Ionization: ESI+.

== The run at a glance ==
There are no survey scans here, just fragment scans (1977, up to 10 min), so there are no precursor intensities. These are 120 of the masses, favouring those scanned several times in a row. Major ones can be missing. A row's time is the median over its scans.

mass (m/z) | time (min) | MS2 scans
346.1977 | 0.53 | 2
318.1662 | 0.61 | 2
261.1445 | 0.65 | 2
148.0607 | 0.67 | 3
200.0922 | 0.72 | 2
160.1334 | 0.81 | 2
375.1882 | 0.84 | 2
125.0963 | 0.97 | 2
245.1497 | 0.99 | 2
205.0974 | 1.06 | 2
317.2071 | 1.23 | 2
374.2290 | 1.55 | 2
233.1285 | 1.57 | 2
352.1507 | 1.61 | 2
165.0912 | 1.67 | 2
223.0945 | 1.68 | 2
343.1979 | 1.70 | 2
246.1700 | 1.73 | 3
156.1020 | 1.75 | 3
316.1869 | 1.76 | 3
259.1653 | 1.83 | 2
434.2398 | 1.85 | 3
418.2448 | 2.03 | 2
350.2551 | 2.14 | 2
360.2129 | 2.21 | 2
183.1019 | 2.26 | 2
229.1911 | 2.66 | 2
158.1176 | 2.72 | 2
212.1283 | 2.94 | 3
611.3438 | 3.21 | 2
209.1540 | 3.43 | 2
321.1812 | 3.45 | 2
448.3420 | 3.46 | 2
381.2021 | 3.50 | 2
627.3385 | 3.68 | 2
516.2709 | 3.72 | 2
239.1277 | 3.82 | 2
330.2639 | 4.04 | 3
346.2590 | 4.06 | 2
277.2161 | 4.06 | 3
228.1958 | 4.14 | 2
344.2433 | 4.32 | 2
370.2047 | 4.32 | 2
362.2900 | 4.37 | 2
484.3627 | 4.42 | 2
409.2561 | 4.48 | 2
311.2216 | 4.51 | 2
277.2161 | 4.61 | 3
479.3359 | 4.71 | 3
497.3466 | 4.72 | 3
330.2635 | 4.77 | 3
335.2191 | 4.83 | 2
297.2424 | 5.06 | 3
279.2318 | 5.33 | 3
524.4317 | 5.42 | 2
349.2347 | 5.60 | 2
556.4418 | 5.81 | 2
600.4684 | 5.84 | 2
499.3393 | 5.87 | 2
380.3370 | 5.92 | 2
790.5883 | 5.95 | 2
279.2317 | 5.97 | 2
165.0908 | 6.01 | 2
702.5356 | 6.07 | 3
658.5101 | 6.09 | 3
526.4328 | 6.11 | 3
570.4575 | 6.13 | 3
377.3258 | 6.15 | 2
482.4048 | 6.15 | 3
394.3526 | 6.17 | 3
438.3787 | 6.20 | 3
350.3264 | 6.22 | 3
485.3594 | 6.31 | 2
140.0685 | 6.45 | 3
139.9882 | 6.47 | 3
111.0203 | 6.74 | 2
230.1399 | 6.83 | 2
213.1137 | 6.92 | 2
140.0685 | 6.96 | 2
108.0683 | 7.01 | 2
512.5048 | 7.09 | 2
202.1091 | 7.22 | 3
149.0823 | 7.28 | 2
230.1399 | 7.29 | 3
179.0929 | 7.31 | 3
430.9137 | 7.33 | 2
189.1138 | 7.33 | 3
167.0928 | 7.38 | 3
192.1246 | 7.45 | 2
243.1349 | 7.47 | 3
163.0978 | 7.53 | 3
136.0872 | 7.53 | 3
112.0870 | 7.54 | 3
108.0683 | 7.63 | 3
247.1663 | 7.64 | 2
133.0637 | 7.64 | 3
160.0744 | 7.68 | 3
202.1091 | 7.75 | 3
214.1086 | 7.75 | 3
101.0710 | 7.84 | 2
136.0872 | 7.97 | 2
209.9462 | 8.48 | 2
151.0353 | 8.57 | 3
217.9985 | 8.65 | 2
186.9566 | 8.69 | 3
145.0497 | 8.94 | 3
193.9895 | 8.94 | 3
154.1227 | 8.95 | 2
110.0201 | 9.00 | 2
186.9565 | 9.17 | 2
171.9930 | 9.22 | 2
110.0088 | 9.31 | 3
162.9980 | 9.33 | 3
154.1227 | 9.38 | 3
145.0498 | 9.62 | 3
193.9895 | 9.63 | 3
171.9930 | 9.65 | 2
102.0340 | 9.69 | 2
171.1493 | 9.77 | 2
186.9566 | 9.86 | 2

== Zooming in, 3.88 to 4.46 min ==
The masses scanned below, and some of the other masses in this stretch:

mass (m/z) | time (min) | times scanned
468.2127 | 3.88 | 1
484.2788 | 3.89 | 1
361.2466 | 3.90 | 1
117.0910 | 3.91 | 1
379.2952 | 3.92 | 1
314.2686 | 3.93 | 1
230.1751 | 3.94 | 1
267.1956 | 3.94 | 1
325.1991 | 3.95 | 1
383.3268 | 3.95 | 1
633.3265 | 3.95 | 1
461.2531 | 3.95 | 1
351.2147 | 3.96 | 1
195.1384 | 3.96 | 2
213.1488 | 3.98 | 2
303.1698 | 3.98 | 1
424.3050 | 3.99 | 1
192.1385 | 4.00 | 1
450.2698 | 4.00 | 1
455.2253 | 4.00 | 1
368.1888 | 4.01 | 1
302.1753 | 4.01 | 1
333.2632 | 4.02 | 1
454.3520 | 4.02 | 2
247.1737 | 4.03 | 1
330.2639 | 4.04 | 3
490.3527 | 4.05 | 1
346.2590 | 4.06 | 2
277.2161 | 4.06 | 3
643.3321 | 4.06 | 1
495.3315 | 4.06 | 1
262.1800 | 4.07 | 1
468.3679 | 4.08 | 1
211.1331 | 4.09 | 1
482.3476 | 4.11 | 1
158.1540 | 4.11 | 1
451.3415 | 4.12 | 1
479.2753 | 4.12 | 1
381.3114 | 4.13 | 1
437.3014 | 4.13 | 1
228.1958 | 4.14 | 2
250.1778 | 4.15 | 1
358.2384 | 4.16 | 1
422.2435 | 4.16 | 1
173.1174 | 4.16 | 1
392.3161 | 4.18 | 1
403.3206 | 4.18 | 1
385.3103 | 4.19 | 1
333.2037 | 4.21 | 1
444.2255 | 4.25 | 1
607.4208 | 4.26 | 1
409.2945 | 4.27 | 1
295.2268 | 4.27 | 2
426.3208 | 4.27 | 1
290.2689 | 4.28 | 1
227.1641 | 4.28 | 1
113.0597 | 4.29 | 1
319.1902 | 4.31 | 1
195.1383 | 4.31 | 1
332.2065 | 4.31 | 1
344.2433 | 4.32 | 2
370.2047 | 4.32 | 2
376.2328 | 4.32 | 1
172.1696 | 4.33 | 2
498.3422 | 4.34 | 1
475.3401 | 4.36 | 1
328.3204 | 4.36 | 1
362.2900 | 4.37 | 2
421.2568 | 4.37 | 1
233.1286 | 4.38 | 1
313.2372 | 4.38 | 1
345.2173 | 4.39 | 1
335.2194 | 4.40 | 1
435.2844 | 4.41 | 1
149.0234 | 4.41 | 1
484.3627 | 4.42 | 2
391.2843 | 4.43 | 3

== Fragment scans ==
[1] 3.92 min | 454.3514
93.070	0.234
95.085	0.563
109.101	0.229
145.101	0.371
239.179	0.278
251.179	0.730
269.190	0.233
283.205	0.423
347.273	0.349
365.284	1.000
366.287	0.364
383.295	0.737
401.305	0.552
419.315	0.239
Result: Ion formula C26H48NO5+; adduct and structure open.
Peak assignments:
  m/z 93.070 C7H9+
  m/z 95.085 C7H11+
  m/z 109.101 C8H13+
  m/z 145.101 C11H13+
  m/z 239.179 C18H23+
  m/z 365.284 C26H37O+
  m/z 383.295 C26H39O2+
  m/z 401.305 C26H41O3+ (2 H2O + NH3 lost)
  m/z 419.315 C26H43O4+ (H2O + NH3 lost)

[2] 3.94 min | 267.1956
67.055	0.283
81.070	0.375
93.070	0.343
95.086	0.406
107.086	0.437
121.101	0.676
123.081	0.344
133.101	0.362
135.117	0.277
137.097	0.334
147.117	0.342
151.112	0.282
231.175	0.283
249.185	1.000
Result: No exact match. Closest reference: FA 18:2;O3 ([M+H-H2O]+ 311.2217), shifted by -44.0262 (-C2H4O). That gives C16H27O3+. The scaffold is a hypothesis.
Peak assignments:
  m/z 67.055 C5H7+
  m/z 81.070 C6H9+ (C10H18O3 lost)
  m/z 93.070 C7H9+ (C9H18O3 lost)
  m/z 95.086 C7H11+ (C9H16O3 lost)
  m/z 107.086 C8H11+ (C8H16O3 lost)
  m/z 121.101 C9H13+ (C7H14O3 lost)
  m/z 123.081 C8H11O+ (C8H16O2 lost)
  m/z 133.101 C10H13+ (C6H14O3 lost)
  m/z 135.117 C10H15+ (C6H12O3 lost)
  m/z 137.097 C9H13O+ (C7H14O2 lost)
  m/z 147.117 C11H15+ (C5H12O3 lost)
  m/z 151.112 C10H15O+ (C6H12O2 lost)
  m/z 231.175 C16H23O+ (2 H2O lost)
  m/z 249.185 C16H25O2+ (H2O lost)

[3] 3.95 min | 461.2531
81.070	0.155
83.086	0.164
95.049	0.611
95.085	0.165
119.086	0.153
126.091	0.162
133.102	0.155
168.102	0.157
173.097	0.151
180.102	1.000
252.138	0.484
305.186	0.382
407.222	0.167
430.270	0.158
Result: Ion formula probably C26H37O7+.
Peak assignments:
  m/z 81.070 C6H9+
  m/z 83.086 C6H11+
  m/z 95.049 C6H7O+
  m/z 95.085 C7H11+
  m/z 119.086 C9H11+
  m/z 133.102 C10H13+
  m/z 173.097 C12H13O+
  m/z 407.222 C26H31O4+ (3 H2O lost)

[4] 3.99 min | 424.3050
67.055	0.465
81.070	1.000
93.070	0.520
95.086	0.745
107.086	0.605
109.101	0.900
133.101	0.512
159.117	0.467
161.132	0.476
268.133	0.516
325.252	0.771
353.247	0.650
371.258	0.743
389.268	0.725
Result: Level 3: related to the [M+NH4]+ ion of 12-Ketolithocholic acid, CC(CCC(=O)O)C1CCC2C3CCC4CC(O)CCC4(C)C3CC(=O)C12C, with +O (+15.9949 Da). Likely C24H38O5, observed as [M+NH4]+. The scaffold is a hypothesis.
Peak assignments:
  m/z 67.055 C5H7+
  m/z 81.070 C6H9+
  m/z 93.070 C7H9+
  m/z 95.086 C7H11+
  m/z 107.086 C8H11+
  m/z 109.101 C8H13+
  m/z 133.101 C10H13+
  m/z 159.117 C12H15+
  m/z 161.132 C12H17+
  m/z 325.252 C23H33O+
  m/z 353.247 C24H33O2+
  m/z 371.258 C24H35O3+ (2 H2O + NH3 lost)
  m/z 389.268 C24H37O4+ (H2O + NH3 lost)

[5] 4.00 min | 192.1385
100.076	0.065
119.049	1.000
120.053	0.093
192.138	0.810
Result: C12H17NO, seen as [M+H]+. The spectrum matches DEET, CCN(CC)C(=O)c1cccc(C)c1 (MSI level 2). Isomers are not excluded.
Peak assignments:
  m/z 100.076 C5H10NO+ from *C(=O)N(CC)CC
  m/z 119.049 C8H7O+ from *C(=O)c1cccc(C)c1
  m/z 192.138 C12H18NO+ (precursor)

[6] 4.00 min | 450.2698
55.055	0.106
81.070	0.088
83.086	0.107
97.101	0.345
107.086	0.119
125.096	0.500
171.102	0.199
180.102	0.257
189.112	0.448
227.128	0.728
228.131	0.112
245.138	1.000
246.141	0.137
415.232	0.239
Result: Ion formula C21H40NO9+; adduct and structure open.
Peak assignments:
  m/z 55.055 C4H7+
  m/z 81.070 C6H9+
  m/z 83.086 C6H11+
  m/z 97.101 C7H13+
  m/z 107.086 C8H11+
  m/z 125.096 C8H13O+
  m/z 171.102 C9H15O3+
  m/z 180.102 C10H14NO2+
  m/z 189.112 C9H17O4+
  m/z 227.128 C12H19O4+
  m/z 245.138 C12H21O5+
  m/z 415.232 C21H35O8+ (H2O + NH3 lost)

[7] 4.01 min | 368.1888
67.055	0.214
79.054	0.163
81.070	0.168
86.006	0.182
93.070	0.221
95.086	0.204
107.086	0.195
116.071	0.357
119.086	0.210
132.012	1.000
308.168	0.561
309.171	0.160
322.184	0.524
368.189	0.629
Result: Likely formula C19H29NO4S ([M+H]+, ion C19H30NO4S+).
Peak assignments:
  m/z 67.055 C5H7+
  m/z 79.054 C6H7+
  m/z 81.070 C6H9+
  m/z 86.006 C3H4NS+
  m/z 93.070 C7H9+
  m/z 95.086 C7H11+
  m/z 107.086 C8H11+
  m/z 116.071 C5H10NO2+
  m/z 119.086 C9H11+
  m/z 132.012 C4H6NO2S+
  m/z 308.168 C17H26NO2S+ (C2H4O2 lost)
  m/z 322.184 C18H28NO2S+ (CH2O2 lost)
  m/z 368.189 C19H30NO4S+ (precursor)

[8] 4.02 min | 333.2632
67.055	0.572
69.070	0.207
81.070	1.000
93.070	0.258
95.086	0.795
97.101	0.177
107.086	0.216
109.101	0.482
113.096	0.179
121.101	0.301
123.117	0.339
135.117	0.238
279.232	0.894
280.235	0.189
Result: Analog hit: FA 18:1;O2 | [M+H]+ | delta +18.0106 | +H2O. Ion formula C18H37O5+. Probably water added: a hydrated form, or a less dehydrated ion of the same compound; the site is not known. The formula is firmer than the structure.
Peak assignments:
  m/z 67.055 C5H7+
  m/z 69.070 C5H9+
  m/z 81.070 C6H9+
  m/z 93.070 C7H9+
  m/z 95.086 C7H11+
  m/z 97.101 C7H13+
  m/z 107.086 C8H11+
  m/z 109.101 C8H13+
  m/z 113.096 C7H13O+
  m/z 121.101 C9H13+
  m/z 123.117 C9H15+
  m/z 135.117 C10H15+
  m/z 279.232 C18H31O2+ (3 H2O lost)

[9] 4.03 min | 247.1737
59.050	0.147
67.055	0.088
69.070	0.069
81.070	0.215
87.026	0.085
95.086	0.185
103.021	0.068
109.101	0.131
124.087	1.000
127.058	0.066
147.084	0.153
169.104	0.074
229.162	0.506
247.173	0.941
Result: Low-mass fragments fit 69.070 C5H9+, 59.050 C3H7O+. Formula: undetermined. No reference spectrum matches.

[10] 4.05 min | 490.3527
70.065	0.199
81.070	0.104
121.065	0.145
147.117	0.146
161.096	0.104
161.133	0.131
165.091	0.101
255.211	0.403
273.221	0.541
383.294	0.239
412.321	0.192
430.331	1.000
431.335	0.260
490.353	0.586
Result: Ion formula C29H48NO5+; adduct and structure open.
Peak assignments:
  m/z 70.065 C4H8N+
  m/z 81.070 C6H9+
  m/z 121.065 C8H9O+
  m/z 147.117 C11H15+
  m/z 161.096 C11H13O+
  m/z 161.133 C12H17+
  m/z 165.091 C10H13O2+
  m/z 255.211 C19H27+
  m/z 273.221 C19H29O+
  m/z 383.294 C26H39O2+ (C3H9NO3 lost)
  m/z 412.321 C27H42NO2+ (C2H6O3 lost)
  m/z 430.331 C27H44NO3+ (C2H4O2 lost)
  m/z 490.353 C29H48NO5+ (precursor)

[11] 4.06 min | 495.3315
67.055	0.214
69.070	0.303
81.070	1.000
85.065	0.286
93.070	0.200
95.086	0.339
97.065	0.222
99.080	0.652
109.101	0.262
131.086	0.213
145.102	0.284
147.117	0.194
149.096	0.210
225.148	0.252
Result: Ion formula C28H47O7+; adduct and structure open.
Peak assignments:
  m/z 67.055 C5H7+
  m/z 69.070 C5H9+
  m/z 81.070 C6H9+
  m/z 85.065 C5H9O+
  m/z 93.070 C7H9+
  m/z 95.086 C7H11+
  m/z 97.065 C6H9O+
  m/z 99.080 C6H11O+
  m/z 109.101 C8H13+
  m/z 131.086 C10H11+
  m/z 145.102 C11H13+
  m/z 147.117 C11H15+
  m/z 149.096 C10H13O+
  m/z 225.148 C13H21O3+
Possible structures for C28H46O7 [M+H]+ (probability):
  Pladienolide A, CCC(O)C(C)C1OC1CC(C)C=CC=C(C)C1OC(=O)CC(O)CCC(C)(O)C(O)C=CC1C (10%)
  CCC(O)C(C)C1OC1CC(C)C=CC=CC1OC(=O)C(C)C(O)CCC(C)(O)C(O)C=CC1C (7%)
  CCC(O)C(C)C1OC1CC(C)(O)C=CC=C(C)C1OC(=O)CC(O)CCC(C)(O)CC=CC1C (4%)
  CCC(O)C(C)C1OC1CC(C)C=CC=C(C)C1OC(=O)CC(O)CCC(C)(O)CCC(=O)C1C (3%)
  none of these (76%)

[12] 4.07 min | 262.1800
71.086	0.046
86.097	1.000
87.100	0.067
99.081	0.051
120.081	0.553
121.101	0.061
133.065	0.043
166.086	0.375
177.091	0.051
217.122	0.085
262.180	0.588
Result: Likely formula C16H23NO2 ([M+H]+, ion C16H24NO2+).
Peak assignments:
  m/z 71.086 C5H11+ (C11H13NO2 lost)
  m/z 86.097 C5H12N+ (C11H12O2 lost)
  m/z 99.081 C6H11O+ (C10H13NO lost)
  m/z 120.081 C8H10N+ (C8H14O2 lost)
  m/z 121.101 C9H13+ (C7H11NO2 lost)
  m/z 133.065 C9H9O+ (C7H15NO lost)
  m/z 166.086 C9H12NO2+ (C7H12 lost)
  m/z 177.091 C11H13O2+ (C5H11N lost)
  m/z 217.122 C14H17O2+ (C2H7N lost)
  m/z 262.180 C16H24NO2+ (precursor)
Possible structures for C16H23NO2 [M+H]+ (probability):
  O=C(CCCCc1ccc(O)cc1)N1CCCCC1 (in silico) (15%)
  5-(2-hydroxyphenyl)-1-piperidin-1-ylpentan-1-one, O=C(CCCCc1ccccc1O)N1CCCCC1 (3%)
  none of these (82%)

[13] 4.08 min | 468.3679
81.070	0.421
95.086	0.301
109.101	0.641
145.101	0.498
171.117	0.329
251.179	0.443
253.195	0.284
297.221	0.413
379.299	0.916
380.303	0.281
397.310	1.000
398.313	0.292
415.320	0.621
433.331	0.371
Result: Likely formula C27H46O5 ([M+NH4]+, ion C27H50NO5+).
Peak assignments:
  m/z 81.070 C6H9+
  m/z 95.086 C7H11+
  m/z 109.101 C8H13+
  m/z 145.101 C11H13+
  m/z 171.117 C13H15+
  m/z 251.179 C19H23+
  m/z 253.195 C19H25+
  m/z 379.299 C27H39O+
  m/z 397.310 C27H41O2+
  m/z 415.320 C27H43O3+ (2 H2O + NH3 lost)
  m/z 433.331 C27H45O4+ (H2O + NH3 lost)

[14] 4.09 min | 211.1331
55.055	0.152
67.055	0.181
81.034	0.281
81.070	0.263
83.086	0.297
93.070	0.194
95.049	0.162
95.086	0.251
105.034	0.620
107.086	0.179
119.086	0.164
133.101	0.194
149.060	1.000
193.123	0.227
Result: Ion formula C12H19O3+; adduct and structure open.
Peak assignments:
  m/z 55.055 C4H7+ (C8H12O3 lost)
  m/z 67.055 C5H7+ (C7H12O3 lost)
  m/z 81.034 C5H5O+ (C7H14O2 lost)
  m/z 81.070 C6H9+ (C6H10O3 lost)
  m/z 83.086 C6H11+ (C6H8O3 lost)
  m/z 93.070 C7H9+ (C5H10O3 lost)
  m/z 95.049 C6H7O+ (C6H12O2 lost)
  m/z 95.086 C7H11+ (C5H8O3 lost)
  m/z 105.034 C7H5O+
  m/z 107.086 C8H11+ (C4H8O3 lost)
  m/z 119.086 C9H11+ (C3H8O3 lost)
  m/z 133.101 C10H13+ (C2H6O3 lost)
  m/z 149.060 C9H9O2+
  m/z 193.123 C12H17O2+ (H2O lost)

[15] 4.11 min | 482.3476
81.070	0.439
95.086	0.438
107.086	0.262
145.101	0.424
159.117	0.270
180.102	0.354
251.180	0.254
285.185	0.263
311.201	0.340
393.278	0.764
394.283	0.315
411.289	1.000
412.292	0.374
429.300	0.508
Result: Ion formula C27H48NO6+; adduct and structure open.
Peak assignments:
  m/z 81.070 C6H9+
  m/z 95.086 C7H11+
  m/z 107.086 C8H11+
  m/z 145.101 C11H13+
  m/z 159.117 C12H15+
  m/z 180.102 C10H14NO2+
  m/z 251.180 C19H23+
  m/z 393.278 C27H37O2+
  m/z 411.289 C27H39O3+
  m/z 429.300 C27H41O4+ (2 H2O + NH3 lost)

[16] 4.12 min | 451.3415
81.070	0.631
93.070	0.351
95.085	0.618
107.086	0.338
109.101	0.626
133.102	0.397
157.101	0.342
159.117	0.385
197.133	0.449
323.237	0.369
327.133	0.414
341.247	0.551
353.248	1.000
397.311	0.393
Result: Elutes with scan 13, and the two masses fit one molecule, C27H46O5, as [M+NH4]+ there and [M+H]+ here. So this ion is probably C27H47O5+.
Peak assignments:
  m/z 81.070 C6H9+
  m/z 93.070 C7H9+
  m/z 95.085 C7H11+
  m/z 107.086 C8H11+
  m/z 109.101 C8H13+
  m/z 133.102 C10H13+
  m/z 157.101 C12H13+
  m/z 159.117 C12H15+
  m/z 197.133 C15H17+
  m/z 353.248 C24H33O2+
  m/z 397.311 C27H41O2+ (3 H2O lost)

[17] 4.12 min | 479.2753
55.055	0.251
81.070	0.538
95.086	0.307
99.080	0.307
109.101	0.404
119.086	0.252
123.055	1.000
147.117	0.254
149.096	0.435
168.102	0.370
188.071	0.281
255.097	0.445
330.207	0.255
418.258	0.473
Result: Ion formula probably C25H39N2O7+.
Peak assignments:
  m/z 55.055 C4H7+
  m/z 81.070 C6H9+
  m/z 95.086 C7H11+
  m/z 99.080 C6H11O+
  m/z 109.101 C8H13+
  m/z 119.086 C9H11+
  m/z 123.055 C6H7N2O+
  m/z 147.117 C11H15+
  m/z 149.096 C10H13O+
  m/z 168.102 C9H14NO2+
  m/z 188.071 C11H10NO2+
  m/z 255.097 C11H15N2O5+
  m/z 330.207 C20H28NO3+ (C5H11NO4 lost)

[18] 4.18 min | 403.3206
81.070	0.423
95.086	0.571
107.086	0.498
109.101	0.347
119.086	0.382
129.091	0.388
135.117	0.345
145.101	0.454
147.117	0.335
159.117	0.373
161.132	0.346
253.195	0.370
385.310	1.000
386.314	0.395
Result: Ion formula C26H43O3+; adduct and structure open.
Peak assignments:
  m/z 81.070 C6H9+
  m/z 95.086 C7H11+
  m/z 107.086 C8H11+
  m/z 109.101 C8H13+
  m/z 119.086 C9H11+
  m/z 129.091 C7H13O2+
  m/z 135.117 C10H15+
  m/z 145.101 C11H13+
  m/z 147.117 C11H15+
  m/z 159.117 C12H15+
  m/z 161.132 C12H17+
  m/z 385.310 C26H41O2+ (H2O lost)

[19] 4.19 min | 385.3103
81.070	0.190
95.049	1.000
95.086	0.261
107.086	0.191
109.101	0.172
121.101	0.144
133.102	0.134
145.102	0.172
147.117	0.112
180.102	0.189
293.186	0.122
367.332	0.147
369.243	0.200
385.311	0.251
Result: Ion formula probably C26H41O2+.
Peak assignments:
  m/z 81.070 C6H9+
  m/z 95.049 C6H7O+
  m/z 95.086 C7H11+
  m/z 107.086 C8H11+
  m/z 109.101 C8H13+
  m/z 121.101 C9H13+
  m/z 133.102 C10H13+
  m/z 145.102 C11H13+
  m/z 147.117 C11H15+
  m/z 385.311 C26H41O2+ (precursor)

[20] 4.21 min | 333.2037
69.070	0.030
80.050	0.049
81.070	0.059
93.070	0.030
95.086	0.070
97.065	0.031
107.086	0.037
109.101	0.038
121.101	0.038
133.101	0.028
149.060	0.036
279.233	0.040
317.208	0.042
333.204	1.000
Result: Ion formula C18H30NaO4+; adduct and structure open. This ion alone may not settle the call.
Peak assignments:
  m/z 69.070 C5H9+
  m/z 81.070 C6H9+
  m/z 93.070 C7H9+
  m/z 95.086 C7H11+
  m/z 97.065 C6H9O+
  m/z 107.086 C8H11+
  m/z 109.101 C8H13+
  m/z 121.101 C9H13+
  m/z 133.101 C10H13+
  m/z 149.060 C9H9O2+
  m/z 333.204 C18H30NaO4+ (precursor)

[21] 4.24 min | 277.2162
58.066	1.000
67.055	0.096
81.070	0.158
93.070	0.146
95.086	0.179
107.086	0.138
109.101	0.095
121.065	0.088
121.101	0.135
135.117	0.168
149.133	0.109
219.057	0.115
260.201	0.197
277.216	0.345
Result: Ion formula C18H29O2+; adduct and structure open.

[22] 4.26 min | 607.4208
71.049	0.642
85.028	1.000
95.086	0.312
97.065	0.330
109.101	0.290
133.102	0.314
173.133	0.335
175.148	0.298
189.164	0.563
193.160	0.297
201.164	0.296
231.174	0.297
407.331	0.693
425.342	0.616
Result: Ion formula probably C35H59O8+.
Peak assignments:
  m/z 71.049 C4H7O+
  m/z 85.028 C4H5O2+
  m/z 95.086 C7H11+
  m/z 97.065 C6H9O+
  m/z 109.101 C8H13+
  m/z 133.102 C10H13+
  m/z 173.133 C13H17+
  m/z 175.148 C13H19+
  m/z 189.164 C14H21+
  m/z 193.160 C13H21O+
  m/z 201.164 C15H21+
  m/z 231.174 C16H23O+
  m/z 425.342 C29H45O2+ (C6H14O6 lost)

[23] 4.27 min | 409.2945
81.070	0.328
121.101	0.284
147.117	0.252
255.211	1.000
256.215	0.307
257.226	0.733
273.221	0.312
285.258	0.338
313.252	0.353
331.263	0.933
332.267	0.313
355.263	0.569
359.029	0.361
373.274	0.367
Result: Ion formula C24H41O5+; adduct and structure open. Likely class: Steroids and steroid derivatives.
Peak assignments:
  m/z 81.070 C6H9+
  m/z 121.101 C9H13+
  m/z 147.117 C11H15+
  m/z 257.226 C19H29+ (C5H12O5 lost)
  m/z 273.221 C19H29O+ (C5H12O4 lost)
  m/z 285.258 C21H33+ (C3H8O5 lost)
  m/z 313.252 C22H33O+
  m/z 331.263 C22H35O2+ (C2H6O3 lost)
  m/z 355.263 C24H35O2+ (3 H2O lost)
  m/z 373.274 C24H37O3+ (2 H2O lost)

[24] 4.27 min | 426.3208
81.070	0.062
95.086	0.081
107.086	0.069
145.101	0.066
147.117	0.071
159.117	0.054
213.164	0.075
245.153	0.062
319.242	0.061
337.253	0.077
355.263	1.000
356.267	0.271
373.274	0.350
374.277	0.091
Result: cholic acid, C24H40O5, [M+NH4]+, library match (level 2). SMILES CC(CCC(=O)O)C1CCC2C3C(O)CC4CC(O)CCC4(C)C3CC(O)C12C.
Peak assignments:
  m/z 81.070 C6H9+
  m/z 95.086 C7H11+
  m/z 107.086 C8H11+
  m/z 145.101 C11H13+
  m/z 147.117 C11H15+
  m/z 159.117 C12H15+
  m/z 213.164 C16H21+
  m/z 337.253 C24H33O+
  m/z 355.263 C24H35O2+
  m/z 373.274 C24H37O3+ (2 H2O + NH3 lost)

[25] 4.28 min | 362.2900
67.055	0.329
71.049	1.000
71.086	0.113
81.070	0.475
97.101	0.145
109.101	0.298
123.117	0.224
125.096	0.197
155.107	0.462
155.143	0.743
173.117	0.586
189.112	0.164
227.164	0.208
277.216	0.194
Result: A weak lead: FA 19:1;O3, C19H36O5, [M+NH4]+.
Peak assignments:
  m/z 67.055 C5H7+
  m/z 71.049 C4H7O+
  m/z 71.086 C5H11+
  m/z 81.070 C6H9+
  m/z 97.101 C7H13+
  m/z 109.101 C8H13+
  m/z 123.117 C9H15+
  m/z 125.096 C8H13O+
  m/z 155.107 C9H15O2+
  m/z 155.143 C10H19O+
  m/z 173.117 C9H17O3+ (C10H23NO2 lost)
  m/z 189.112 C9H17O4+ (C10H23NO lost)
  m/z 277.216 C18H29O2+

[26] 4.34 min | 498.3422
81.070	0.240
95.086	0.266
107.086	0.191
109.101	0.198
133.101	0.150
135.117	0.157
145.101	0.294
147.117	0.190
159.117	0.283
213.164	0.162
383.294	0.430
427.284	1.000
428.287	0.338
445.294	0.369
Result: Likely formula C27H44O7 ([M+NH4]+, ion C27H48NO7+).
Peak assignments:
  m/z 81.070 C6H9+
  m/z 95.086 C7H11+
  m/z 107.086 C8H11+
  m/z 109.101 C8H13+
  m/z 133.101 C10H13+
  m/z 135.117 C10H15+
  m/z 145.101 C11H13+
  m/z 147.117 C11H15+
  m/z 159.117 C12H15+
  m/z 213.164 C16H21+
  m/z 383.294 C26H39O2+
  m/z 427.284 C27H39O4+
  m/z 445.294 C27H41O5+ (2 H2O + NH3 lost)
Possible structures for C27H44O7 [M+NH4]+ (probability):
  CC(CCCC(C(=O)O)C(=O)O)C1CCC2C3C(O)CC4CC(O)CCC4(C)C3CC(O)C12C (in silico) (13%)
  none of these (87%)

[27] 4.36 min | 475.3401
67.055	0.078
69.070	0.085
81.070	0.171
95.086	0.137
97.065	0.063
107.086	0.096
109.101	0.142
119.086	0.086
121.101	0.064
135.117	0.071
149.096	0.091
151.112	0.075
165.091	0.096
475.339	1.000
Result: Likely formula C27H48O5 ([M+Na]+, ion C27H48NaO5+).
Peak assignments:
  m/z 67.055 C5H7+
  m/z 69.070 C5H9+
  m/z 81.070 C6H9+
  m/z 95.086 C7H11+
  m/z 97.065 C6H9O+
  m/z 107.086 C8H11+
  m/z 109.101 C8H13+
  m/z 119.086 C9H11+
  m/z 121.101 C9H13+
  m/z 135.117 C10H15+
  m/z 149.096 C10H13O+
  m/z 151.112 C10H15O+
  m/z 165.091 C10H13O2+
  m/z 475.339 C27H48NaO5+ (precursor)

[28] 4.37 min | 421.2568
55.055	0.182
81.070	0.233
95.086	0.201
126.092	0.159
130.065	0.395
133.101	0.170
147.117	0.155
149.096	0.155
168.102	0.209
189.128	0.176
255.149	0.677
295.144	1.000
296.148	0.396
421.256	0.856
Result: Ion formula probably C22H38NaO6+. This ion alone may not settle the call.

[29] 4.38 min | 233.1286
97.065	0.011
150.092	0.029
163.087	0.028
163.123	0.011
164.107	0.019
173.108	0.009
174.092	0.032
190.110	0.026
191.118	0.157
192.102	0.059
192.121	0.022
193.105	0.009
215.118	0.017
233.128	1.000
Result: Ion formula C13H17N2O2+; adduct and structure open.
Peak assignments:
  m/z 97.065 C6H9O+ (C7H8N2O lost)
  m/z 150.092 C9H12NO+ (C4H5NO lost)
  m/z 163.087 C9H11N2O+ (C4H6O lost)
  m/z 163.123 C10H15N2+ (C3H2O2 lost)
  m/z 164.107 C10H14NO+ (C3H3NO lost)
  m/z 173.108 C11H13N2+ (C2H4O2 lost)
  m/z 174.092 C11H12NO+ (C2H5NO lost)
  m/z 190.110 C11H14N2O+•
  m/z 191.118 C11H15N2O+ (C2H2O lost)
  m/z 192.102 C11H14NO2+ (C2H3N lost)
  m/z 215.118 C13H15N2O+ (H2O lost)
  m/z 233.128 C13H17N2O2+ (precursor)

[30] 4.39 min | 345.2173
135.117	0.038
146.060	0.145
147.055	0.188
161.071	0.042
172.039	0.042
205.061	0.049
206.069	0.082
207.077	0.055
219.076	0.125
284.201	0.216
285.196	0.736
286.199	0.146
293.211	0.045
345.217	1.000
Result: Likely formula C20H28N2O3 ([M+H]+, ion C20H29N2O3+).
Peak assignments:
  m/z 135.117 C10H15+
  m/z 146.060 C9H8NO+ (C11H21NO2 lost)
  m/z 147.055 C8H7N2O+ (C12H22O2 lost)
  m/z 161.071 C9H9N2O+ (C11H20O2 lost)
  m/z 172.039 C10H6NO2+ (C10H23NO lost)
  m/z 205.061 C10H9N2O3+ (C10H20 lost)
  m/z 206.069 C10H10N2O3+•
  m/z 207.077 C10H11N2O3+ (C10H18 lost)
  m/z 219.076 C11H11N2O3+ (C9H18 lost)
  m/z 284.201 C19H26NO+ (CH3NO2 lost)
  m/z 285.196 C18H25N2O+ (C2H4O2 lost)
  m/z 345.217 C20H29N2O3+ (precursor)

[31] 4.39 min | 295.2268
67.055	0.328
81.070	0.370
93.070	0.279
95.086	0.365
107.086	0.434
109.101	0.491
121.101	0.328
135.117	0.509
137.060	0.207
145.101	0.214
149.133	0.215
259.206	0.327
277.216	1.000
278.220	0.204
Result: Ion formula C18H31O3+; adduct and structure open.
Peak assignments:
  m/z 67.055 C5H7+
  m/z 81.070 C6H9+
  m/z 93.070 C7H9+
  m/z 95.086 C7H11+
  m/z 107.086 C8H11+ (C10H20O3 lost)
  m/z 109.101 C8H13+ (C10H18O3 lost)
  m/z 121.101 C9H13+ (C9H18O3 lost)
  m/z 135.117 C10H15+ (C8H16O3 lost)
  m/z 137.060 C8H9O2+ (C10H22O lost)
  m/z 145.101 C11H13+
  m/z 149.133 C11H17+ (C7H14O3 lost)
  m/z 259.206 C18H27O+ (2 H2O lost)
  m/z 277.216 C18H29O2+ (H2O lost)

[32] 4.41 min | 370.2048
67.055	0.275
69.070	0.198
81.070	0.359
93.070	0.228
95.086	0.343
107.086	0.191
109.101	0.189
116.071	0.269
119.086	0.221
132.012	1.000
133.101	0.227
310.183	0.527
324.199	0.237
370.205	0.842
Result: Likely formula C19H31NO4S ([M+H]+, ion C19H32NO4S+). Likely class: Carboxylic acids and derivatives.
Peak assignments:
  m/z 67.055 C5H7+
  m/z 69.070 C5H9+
  m/z 81.070 C6H9+
  m/z 93.070 C7H9+
  m/z 95.086 C7H11+
  m/z 107.086 C8H11+
  m/z 109.101 C8H13+
  m/z 116.071 C5H10NO2+
  m/z 119.086 C9H11+
  m/z 132.012 C4H6NO2S+
  m/z 133.101 C10H13+
  m/z 310.183 C17H28NO2S+ (C2H4O2 lost)
  m/z 324.199 C18H30NO2S+ (CH2O2 lost)
  m/z 370.205 C19H32NO4S+ (precursor)

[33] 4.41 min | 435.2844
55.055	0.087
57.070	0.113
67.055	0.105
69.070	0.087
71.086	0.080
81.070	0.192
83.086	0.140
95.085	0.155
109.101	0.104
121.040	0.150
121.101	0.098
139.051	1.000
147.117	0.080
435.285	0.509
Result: Likely formula C24H38N2O5 ([M+H]+, ion C24H39N2O5+).
Peak assignments:
  m/z 55.055 C4H7+
  m/z 57.070 C4H9+
  m/z 67.055 C5H7+
  m/z 69.070 C5H9+
  m/z 71.086 C5H11+
  m/z 81.070 C6H9+
  m/z 83.086 C6H11+
  m/z 95.085 C7H11+
  m/z 109.101 C8H13+
  m/z 121.040 C6H5N2O+
  m/z 121.101 C9H13+
  m/z 139.051 C6H7N2O2+
  m/z 147.117 C11H15+
  m/z 435.285 C24H39N2O5+ (precursor)

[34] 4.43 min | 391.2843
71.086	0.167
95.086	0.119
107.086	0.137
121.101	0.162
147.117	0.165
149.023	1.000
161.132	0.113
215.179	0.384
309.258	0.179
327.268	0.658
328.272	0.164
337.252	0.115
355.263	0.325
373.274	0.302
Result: Likely 12-Ketolithocholic acid, CC(CCC(=O)O)C1CCC2C3CCC4CC(O)CCC4(C)C3CC(=O)C12C or a close isomer (C24H38O4, [M+H]+).
Peak assignments:
  m/z 71.086 C5H11+
  m/z 95.086 C7H11+
  m/z 107.086 C8H11+
  m/z 121.101 C9H13+
  m/z 147.117 C11H15+
  m/z 149.023 C8H5O3+
  m/z 161.132 C12H17+
  m/z 215.179 C16H23+ (C8H16O4 lost)
  m/z 309.258 C23H33+
  m/z 327.268 C23H35O+ (CH2O2 + H2O lost)
  m/z 337.252 C24H33O+ (3 H2O lost)
  m/z 355.263 C24H35O2+ (2 H2O lost)
  m/z 373.274 C24H37O3+ (H2O lost)
Possible structures for C24H38O4 [M+H]+ (probability):
  12-Ketolithocholic acid, CC(CCC(=O)O)C1CCC2C3CCC4CC(O)CCC4(C)C3CC(=O)C12C (16%)
  3beta-Hydroxy-11-oxo-5beta-cholan-24-oic Acid, CC(CCC(=O)O)C1CCC2C3CCC4CC(O)CCC4(C)C3C(=O)CC12C (8%)
  7beta-Hydroxy-12-oxo-5beta-cholan-24-oic Acid, CC(CCC(=O)O)C1CCC2C3C(O)CC4CCCCC4(C)C3CC(=O)C12C (7%)
  CC(CCC(=O)O)C1CCC2C3CCC4CCCCC4(C)C3C(O)C(=O)C12C (in silico) (4%)
  none of these (65%)

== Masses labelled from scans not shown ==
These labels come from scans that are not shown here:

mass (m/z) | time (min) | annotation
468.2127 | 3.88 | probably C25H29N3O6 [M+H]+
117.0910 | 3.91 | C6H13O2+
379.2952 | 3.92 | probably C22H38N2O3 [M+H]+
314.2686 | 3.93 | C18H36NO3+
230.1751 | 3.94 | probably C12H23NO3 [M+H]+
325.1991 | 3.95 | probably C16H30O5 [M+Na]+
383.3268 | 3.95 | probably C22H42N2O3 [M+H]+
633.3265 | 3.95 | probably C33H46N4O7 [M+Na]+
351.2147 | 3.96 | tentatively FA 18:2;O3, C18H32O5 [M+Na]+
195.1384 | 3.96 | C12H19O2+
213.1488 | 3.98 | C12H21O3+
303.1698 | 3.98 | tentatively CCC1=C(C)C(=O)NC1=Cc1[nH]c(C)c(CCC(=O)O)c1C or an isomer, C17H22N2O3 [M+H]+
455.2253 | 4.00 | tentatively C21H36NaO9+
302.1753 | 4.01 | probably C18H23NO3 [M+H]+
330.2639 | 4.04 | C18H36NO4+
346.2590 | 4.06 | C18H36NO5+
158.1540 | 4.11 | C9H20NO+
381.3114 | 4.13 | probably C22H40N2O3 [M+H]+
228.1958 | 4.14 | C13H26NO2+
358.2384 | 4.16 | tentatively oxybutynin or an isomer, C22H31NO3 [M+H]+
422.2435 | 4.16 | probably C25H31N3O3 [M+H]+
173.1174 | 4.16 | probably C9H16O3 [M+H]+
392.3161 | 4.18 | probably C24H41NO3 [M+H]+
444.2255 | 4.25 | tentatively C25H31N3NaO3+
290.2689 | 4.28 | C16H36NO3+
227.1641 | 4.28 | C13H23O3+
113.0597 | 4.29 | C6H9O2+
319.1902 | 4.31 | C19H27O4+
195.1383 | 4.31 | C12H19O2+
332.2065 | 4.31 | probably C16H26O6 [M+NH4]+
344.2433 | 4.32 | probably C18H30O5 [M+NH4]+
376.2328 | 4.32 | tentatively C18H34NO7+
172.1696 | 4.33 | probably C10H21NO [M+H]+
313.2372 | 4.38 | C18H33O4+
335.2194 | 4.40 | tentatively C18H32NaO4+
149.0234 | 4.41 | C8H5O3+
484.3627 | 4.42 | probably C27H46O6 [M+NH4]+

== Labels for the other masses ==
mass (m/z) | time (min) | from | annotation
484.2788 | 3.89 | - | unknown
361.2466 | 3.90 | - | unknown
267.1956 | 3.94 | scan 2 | C16H27O3+
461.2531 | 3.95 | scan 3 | tentatively C26H37O7+
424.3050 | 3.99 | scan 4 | probably C24H38O5 [M+NH4]+
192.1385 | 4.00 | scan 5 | putatively DEET, C12H17NO [M+H]+
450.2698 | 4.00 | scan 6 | C21H40NO9+
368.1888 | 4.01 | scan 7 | probably C19H29NO4S [M+H]+
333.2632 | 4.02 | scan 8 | C18H37O5+
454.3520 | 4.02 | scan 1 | C26H48NO5+
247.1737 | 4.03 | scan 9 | unknown
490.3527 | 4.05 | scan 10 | C29H48NO5+
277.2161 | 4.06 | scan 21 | probably C18H29O2+
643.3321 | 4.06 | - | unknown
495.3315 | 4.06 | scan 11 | C28H47O7+
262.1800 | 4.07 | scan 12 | probably C16H23NO2 [M+H]+
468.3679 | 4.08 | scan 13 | probably C27H46O5 [M+NH4]+
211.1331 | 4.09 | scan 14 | C12H19O3+
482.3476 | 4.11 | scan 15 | C27H48NO6+
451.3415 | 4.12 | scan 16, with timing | probably [M+H]+ of the molecule that gives 468.3679 (C27H46O5)
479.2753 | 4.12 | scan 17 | tentatively C25H39N2O7+
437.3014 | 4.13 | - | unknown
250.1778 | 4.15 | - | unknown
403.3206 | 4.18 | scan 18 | C26H43O3+
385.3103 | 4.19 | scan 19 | tentatively C26H41O2+
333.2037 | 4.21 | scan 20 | probably C18H30NaO4+
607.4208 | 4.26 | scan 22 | tentatively C35H59O8+
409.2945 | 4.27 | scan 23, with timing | probably [M+H]+ of the molecule that gives 426.3208 (putatively cholic acid)
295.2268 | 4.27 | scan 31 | C18H31O3+
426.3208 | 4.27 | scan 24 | putatively cholic acid, C24H40O5 [M+NH4]+
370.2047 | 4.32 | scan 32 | probably C19H31NO4S [M+H]+
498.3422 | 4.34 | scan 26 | probably C27H44O7 [M+NH4]+
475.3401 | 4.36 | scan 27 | probably C27H48O5 [M+Na]+
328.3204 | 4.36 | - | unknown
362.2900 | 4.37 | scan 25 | tentatively FA 19:1;O3, C19H36O5 [M+NH4]+
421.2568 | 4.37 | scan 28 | tentatively C22H38NaO6+
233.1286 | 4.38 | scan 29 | C13H17N2O2+
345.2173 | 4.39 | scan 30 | probably C20H28N2O3 [M+H]+
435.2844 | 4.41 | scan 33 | probably C24H38N2O5 [M+H]+
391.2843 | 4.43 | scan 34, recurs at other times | likely 12-Ketolithocholic acid or an isomer, C24H38O4 [M+H]+ (perhaps background, or a peak's tail)

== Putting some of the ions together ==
- At 4.08 min, 2 masses probably come from one molecule, C27H46O5: 468.3679 [M+NH4]+ and 451.3415 [M+H]+.
- At 4.27 min, 2 masses probably come from one molecule, putatively cholic acid (C24H40O5): 426.3208 [M+NH4]+ and 409.2945 [M+H]+.